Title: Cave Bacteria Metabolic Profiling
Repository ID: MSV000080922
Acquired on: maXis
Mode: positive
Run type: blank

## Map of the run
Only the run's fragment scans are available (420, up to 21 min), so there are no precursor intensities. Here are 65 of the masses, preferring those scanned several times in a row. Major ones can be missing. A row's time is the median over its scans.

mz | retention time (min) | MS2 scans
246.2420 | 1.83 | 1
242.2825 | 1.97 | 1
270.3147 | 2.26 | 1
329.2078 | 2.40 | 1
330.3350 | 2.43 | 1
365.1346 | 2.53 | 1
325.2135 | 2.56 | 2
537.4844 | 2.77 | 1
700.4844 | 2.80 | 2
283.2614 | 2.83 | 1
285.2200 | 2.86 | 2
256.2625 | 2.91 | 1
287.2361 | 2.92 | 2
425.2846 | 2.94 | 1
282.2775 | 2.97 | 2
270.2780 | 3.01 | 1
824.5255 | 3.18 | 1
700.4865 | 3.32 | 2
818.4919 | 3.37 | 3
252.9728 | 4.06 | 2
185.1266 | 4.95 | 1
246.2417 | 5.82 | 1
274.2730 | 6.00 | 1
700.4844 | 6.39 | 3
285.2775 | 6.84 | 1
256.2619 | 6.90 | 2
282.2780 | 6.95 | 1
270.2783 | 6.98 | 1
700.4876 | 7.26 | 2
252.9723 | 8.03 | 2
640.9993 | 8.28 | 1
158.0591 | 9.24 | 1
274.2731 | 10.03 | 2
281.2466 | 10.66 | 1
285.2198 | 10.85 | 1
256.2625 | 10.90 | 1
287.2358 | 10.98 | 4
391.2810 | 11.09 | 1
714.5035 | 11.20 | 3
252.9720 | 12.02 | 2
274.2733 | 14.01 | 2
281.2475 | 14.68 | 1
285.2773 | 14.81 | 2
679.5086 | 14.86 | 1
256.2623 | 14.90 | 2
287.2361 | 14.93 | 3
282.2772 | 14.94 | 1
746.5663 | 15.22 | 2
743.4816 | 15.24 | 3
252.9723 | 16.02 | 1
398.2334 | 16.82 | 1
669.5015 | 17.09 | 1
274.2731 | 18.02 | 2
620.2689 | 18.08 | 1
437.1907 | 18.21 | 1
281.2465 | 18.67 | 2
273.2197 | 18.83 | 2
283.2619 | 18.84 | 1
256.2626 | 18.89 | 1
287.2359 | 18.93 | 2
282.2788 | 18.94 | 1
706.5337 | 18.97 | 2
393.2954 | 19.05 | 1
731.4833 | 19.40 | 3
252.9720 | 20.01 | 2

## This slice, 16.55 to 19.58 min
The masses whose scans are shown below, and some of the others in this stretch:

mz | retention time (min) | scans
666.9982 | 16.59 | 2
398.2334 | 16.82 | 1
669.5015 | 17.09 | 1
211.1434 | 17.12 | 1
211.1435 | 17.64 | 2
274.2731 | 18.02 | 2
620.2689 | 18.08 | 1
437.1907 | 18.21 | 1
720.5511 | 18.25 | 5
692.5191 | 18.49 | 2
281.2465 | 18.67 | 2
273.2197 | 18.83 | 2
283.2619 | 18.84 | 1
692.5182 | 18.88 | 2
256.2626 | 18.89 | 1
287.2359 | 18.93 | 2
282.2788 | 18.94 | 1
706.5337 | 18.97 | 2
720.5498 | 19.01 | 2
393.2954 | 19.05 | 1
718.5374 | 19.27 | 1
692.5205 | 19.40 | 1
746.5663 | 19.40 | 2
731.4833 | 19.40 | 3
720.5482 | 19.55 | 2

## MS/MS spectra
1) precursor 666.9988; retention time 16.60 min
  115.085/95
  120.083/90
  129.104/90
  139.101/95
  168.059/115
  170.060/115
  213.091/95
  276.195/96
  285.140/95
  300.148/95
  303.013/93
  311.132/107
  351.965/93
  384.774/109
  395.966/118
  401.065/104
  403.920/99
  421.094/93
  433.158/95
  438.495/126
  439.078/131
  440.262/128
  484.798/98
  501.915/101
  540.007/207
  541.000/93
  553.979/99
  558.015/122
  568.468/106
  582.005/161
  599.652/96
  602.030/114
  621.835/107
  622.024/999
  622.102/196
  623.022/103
Small ions: 129.104 C6H13N2O+, 115.085 C5H11N2O+.

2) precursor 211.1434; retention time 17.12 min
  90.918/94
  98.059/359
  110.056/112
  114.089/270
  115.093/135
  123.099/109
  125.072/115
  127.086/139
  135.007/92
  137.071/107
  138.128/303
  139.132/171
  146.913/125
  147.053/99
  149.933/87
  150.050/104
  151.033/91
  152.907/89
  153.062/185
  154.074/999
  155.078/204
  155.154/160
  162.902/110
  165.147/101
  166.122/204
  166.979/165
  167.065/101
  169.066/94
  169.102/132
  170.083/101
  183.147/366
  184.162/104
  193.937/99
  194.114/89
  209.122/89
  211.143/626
Tentatively Cyclo(proline-leucine), CC(C)CC1NC(=O)C2CCCN2C1=O or a related isomer (C11H18N2O2, [M+H]+).

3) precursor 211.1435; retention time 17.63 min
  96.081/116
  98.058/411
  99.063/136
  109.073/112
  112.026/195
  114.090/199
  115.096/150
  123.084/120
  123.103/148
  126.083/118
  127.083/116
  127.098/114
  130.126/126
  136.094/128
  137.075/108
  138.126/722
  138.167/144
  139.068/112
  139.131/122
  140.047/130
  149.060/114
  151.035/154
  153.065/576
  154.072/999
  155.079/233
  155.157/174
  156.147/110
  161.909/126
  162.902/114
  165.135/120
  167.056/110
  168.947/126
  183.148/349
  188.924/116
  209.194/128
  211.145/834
Ion formula probably C11H19N2O2+. Much of the strong signal is not assigned to this ion.

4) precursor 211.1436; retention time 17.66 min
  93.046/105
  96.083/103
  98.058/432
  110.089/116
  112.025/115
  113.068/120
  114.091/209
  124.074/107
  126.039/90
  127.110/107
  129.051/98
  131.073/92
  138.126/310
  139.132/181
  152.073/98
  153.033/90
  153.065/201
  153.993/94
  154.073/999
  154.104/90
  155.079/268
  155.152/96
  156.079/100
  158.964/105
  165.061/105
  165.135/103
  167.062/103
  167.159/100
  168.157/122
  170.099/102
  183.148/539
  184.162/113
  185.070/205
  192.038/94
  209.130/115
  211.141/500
Mass differences fit CO to 183.148. Small ions: 96.083 C6H10N+.

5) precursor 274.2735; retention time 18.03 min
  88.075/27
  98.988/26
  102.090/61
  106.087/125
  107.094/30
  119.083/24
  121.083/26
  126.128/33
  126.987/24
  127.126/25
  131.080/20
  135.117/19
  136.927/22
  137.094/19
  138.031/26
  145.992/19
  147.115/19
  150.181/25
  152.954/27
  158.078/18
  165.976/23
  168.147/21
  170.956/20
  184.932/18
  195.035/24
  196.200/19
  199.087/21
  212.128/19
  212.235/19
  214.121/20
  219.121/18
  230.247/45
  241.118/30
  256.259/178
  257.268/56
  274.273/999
Ion formula probably C16H36NO2+.

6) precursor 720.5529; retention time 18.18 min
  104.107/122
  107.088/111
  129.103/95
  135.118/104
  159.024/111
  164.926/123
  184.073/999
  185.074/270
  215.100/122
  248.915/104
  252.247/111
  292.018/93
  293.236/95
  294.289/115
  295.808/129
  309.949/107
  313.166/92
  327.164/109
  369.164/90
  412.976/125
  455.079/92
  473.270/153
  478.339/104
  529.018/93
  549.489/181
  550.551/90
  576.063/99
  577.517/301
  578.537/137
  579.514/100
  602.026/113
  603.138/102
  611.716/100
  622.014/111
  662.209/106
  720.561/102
[M+H]+ of PC 31:0, C39H78NO8P (rule-based lipid annotation).

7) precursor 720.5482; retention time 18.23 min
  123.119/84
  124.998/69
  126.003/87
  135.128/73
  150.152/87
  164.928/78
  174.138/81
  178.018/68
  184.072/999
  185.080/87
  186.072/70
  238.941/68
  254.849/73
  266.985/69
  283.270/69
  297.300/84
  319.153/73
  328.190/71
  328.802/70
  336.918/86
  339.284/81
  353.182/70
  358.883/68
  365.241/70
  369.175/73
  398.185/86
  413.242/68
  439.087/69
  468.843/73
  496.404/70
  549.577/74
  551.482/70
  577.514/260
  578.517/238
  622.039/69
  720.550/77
Tentatively the lipid PC 31:0 (C39H79NO8P, [M]+).

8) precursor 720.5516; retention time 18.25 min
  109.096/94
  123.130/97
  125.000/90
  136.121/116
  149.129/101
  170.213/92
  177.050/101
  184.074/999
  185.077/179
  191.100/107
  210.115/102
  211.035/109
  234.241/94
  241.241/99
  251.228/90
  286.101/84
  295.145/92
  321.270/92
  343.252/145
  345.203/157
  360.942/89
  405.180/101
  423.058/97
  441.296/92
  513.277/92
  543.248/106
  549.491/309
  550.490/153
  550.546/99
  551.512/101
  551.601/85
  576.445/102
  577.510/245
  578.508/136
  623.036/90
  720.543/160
phosphatidylcholine; PC 31:0; C39H78NO8P; [M+H]+.

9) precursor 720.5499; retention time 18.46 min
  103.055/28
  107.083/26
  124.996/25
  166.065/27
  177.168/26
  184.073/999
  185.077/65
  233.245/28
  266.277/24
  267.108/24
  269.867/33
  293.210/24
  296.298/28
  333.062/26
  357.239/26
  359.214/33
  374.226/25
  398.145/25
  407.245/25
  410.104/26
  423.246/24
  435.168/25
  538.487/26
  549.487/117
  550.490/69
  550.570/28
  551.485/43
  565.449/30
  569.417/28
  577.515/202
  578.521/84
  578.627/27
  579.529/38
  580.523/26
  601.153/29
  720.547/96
[M+H]+ of PC 31:0, C39H78NO8P (rule-based lipid annotation). Only the total of carbons and double bonds is known.

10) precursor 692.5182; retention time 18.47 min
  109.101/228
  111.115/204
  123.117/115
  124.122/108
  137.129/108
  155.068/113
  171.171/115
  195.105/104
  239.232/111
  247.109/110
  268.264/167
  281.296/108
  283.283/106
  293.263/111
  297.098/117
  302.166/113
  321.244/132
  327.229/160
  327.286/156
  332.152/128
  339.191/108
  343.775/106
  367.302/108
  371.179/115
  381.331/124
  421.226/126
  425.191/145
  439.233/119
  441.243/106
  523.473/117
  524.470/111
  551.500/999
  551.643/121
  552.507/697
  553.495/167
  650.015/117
Lipid: PE 32:0 (C37H74NO8P, [M+H]+).

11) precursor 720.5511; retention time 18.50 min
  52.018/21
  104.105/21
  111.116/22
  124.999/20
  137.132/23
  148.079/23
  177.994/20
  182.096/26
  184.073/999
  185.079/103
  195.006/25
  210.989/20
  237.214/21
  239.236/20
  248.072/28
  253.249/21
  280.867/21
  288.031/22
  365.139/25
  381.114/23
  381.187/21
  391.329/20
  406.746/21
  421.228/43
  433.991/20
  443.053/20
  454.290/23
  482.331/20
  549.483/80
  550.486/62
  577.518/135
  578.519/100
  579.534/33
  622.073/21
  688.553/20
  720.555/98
Level 3: PC 31:0 | C39H78NO8P | [M+H]+. Only the total of carbons and double bonds is known.

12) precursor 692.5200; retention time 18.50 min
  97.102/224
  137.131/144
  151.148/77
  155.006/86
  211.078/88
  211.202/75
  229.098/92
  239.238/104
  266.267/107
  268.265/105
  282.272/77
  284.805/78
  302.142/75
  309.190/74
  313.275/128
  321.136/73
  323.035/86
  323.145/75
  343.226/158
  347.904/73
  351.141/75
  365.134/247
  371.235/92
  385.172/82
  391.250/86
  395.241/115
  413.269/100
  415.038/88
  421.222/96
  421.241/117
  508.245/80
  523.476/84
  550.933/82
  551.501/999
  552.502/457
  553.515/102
Level 3: PE 32:0 | C37H74NO8P | [M+H]+.

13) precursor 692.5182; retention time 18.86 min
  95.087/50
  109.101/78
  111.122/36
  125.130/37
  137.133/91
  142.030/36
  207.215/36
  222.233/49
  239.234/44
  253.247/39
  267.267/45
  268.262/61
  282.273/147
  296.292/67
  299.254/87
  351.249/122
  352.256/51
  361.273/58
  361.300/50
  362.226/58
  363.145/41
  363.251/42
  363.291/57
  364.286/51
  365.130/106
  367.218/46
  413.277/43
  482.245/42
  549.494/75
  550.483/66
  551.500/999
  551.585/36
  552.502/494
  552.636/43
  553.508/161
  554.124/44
phosphatidylethanolamine; PE 32:0; C37H74NO8P; [M+H]+.

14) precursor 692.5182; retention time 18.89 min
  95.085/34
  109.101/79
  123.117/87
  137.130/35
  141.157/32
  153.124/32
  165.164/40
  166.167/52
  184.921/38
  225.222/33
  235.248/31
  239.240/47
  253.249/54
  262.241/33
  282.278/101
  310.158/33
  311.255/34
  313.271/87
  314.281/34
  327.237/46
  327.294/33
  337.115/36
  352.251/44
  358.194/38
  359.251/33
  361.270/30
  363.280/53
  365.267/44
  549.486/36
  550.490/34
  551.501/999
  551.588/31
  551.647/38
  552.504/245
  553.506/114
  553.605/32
phosphatidylethanolamine; PE 32:0; C37H74NO8P; [M+H]+.

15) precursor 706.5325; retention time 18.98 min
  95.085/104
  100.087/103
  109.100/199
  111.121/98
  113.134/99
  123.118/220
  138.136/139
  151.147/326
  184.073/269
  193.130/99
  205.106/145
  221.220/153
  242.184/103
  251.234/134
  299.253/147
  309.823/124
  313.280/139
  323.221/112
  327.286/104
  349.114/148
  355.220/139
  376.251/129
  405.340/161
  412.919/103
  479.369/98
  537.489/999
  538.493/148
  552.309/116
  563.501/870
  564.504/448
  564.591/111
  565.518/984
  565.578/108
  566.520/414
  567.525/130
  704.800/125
Ion formula probably C38H77NO8P+.

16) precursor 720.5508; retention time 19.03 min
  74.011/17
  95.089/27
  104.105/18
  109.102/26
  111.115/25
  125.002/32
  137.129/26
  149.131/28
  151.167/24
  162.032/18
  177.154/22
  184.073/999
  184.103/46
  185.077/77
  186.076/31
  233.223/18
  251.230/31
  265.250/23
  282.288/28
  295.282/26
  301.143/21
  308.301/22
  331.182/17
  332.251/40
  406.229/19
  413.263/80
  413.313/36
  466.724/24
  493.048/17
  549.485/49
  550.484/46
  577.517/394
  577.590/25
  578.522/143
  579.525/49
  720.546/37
PC 31:0, C39H78NO8P, [M+H]+; phosphatidylcholine by its class-specific fragments.

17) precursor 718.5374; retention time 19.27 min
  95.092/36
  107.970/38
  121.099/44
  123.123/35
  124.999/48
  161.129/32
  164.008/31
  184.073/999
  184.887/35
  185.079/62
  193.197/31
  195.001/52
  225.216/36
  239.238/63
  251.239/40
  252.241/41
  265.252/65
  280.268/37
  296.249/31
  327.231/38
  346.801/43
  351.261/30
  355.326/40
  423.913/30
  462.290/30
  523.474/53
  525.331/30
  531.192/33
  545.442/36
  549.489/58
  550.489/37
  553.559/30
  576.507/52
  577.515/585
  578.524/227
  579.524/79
Ion formula C39H77NO8P+; adduct and structure open. Class: Glycerophospholipids.

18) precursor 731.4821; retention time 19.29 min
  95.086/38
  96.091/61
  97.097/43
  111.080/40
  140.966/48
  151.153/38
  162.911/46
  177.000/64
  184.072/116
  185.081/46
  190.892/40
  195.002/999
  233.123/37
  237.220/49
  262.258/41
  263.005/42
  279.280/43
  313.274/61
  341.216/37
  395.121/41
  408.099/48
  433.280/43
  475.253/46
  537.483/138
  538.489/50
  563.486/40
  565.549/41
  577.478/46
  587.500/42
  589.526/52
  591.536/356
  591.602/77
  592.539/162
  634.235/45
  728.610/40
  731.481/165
Ion formula probably C37H73NaO10P+.

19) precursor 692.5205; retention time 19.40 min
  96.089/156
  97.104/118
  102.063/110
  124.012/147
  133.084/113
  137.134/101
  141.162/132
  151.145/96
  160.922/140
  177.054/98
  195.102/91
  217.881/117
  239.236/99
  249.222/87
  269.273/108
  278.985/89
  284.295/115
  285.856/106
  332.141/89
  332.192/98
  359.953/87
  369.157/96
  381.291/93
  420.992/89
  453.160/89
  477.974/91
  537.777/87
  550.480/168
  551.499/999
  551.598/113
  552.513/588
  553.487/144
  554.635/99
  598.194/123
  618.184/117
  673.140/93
PE 32:0, C37H74NO8P, [M+H]+; phosphatidylethanolamine by its class-specific fragments.

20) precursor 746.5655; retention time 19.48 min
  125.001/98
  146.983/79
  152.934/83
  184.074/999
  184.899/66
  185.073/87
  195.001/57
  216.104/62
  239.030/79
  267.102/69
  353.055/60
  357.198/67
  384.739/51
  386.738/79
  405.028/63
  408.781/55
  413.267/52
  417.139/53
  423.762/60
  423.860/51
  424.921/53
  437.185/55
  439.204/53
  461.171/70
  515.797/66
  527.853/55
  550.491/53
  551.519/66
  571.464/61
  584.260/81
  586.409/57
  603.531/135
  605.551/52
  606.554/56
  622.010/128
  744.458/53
Ion formula probably C41H81NO8P+. Class: Glycerophospholipids.

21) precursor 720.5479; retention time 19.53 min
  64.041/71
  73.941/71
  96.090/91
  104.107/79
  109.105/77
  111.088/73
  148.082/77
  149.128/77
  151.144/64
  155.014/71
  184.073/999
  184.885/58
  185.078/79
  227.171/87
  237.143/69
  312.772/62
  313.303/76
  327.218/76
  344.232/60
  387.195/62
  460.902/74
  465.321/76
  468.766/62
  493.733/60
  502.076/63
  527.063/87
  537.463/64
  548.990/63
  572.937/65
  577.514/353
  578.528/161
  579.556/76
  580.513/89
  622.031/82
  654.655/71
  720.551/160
Tentatively the lipid PC 31:0 (C39H78NO8P, [M+H]+).

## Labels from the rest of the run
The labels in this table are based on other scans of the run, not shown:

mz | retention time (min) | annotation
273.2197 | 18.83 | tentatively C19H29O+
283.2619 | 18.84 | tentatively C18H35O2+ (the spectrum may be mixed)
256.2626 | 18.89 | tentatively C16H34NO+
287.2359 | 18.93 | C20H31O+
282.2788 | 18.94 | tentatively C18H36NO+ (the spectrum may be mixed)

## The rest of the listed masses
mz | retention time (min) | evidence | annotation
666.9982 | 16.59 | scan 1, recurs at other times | unassigned (perhaps background, or a peak's tail)
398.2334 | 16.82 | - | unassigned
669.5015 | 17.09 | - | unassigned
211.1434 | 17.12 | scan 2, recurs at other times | tentatively Cyclo(proline-leucine) or an isomer, C11H18N2O2 [M+H]+ (perhaps background, or a peak's tail)
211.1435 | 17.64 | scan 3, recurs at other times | tentatively C11H19N2O2+ (the spectrum may be mixed) (perhaps background, or a peak's tail)
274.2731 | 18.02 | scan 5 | tentatively C16H36NO2+
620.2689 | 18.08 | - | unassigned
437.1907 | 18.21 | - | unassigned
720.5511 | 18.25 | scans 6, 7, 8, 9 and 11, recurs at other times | PC 31:0, C39H78NO8P [M+H]+ (perhaps background, or a peak's tail)
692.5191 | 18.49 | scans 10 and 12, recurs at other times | PE 32:0, C37H74NO8P [M+H]+ (perhaps background, or a peak's tail)
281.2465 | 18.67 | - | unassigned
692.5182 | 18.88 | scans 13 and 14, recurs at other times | PE 32:0, C37H74NO8P [M+H]+ (perhaps background, or a peak's tail)
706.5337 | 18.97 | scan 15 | tentatively C38H77NO8P+
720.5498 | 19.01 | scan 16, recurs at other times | PC 31:0, C39H78NO8P [M+H]+ (perhaps background, or a peak's tail)
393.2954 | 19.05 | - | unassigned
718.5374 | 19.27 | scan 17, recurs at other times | C39H77NO8P+ (perhaps background, or a peak's tail)
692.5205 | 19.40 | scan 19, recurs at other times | PE 32:0, C37H74NO8P [M+H]+ (perhaps background, or a peak's tail)
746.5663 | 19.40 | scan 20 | tentatively C41H81NO8P+
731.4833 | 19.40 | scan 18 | tentatively C37H73NaO10P+
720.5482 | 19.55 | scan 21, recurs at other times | tentatively PC 31:0, C39H78NO8P [M+H]+ (perhaps background, or a peak's tail)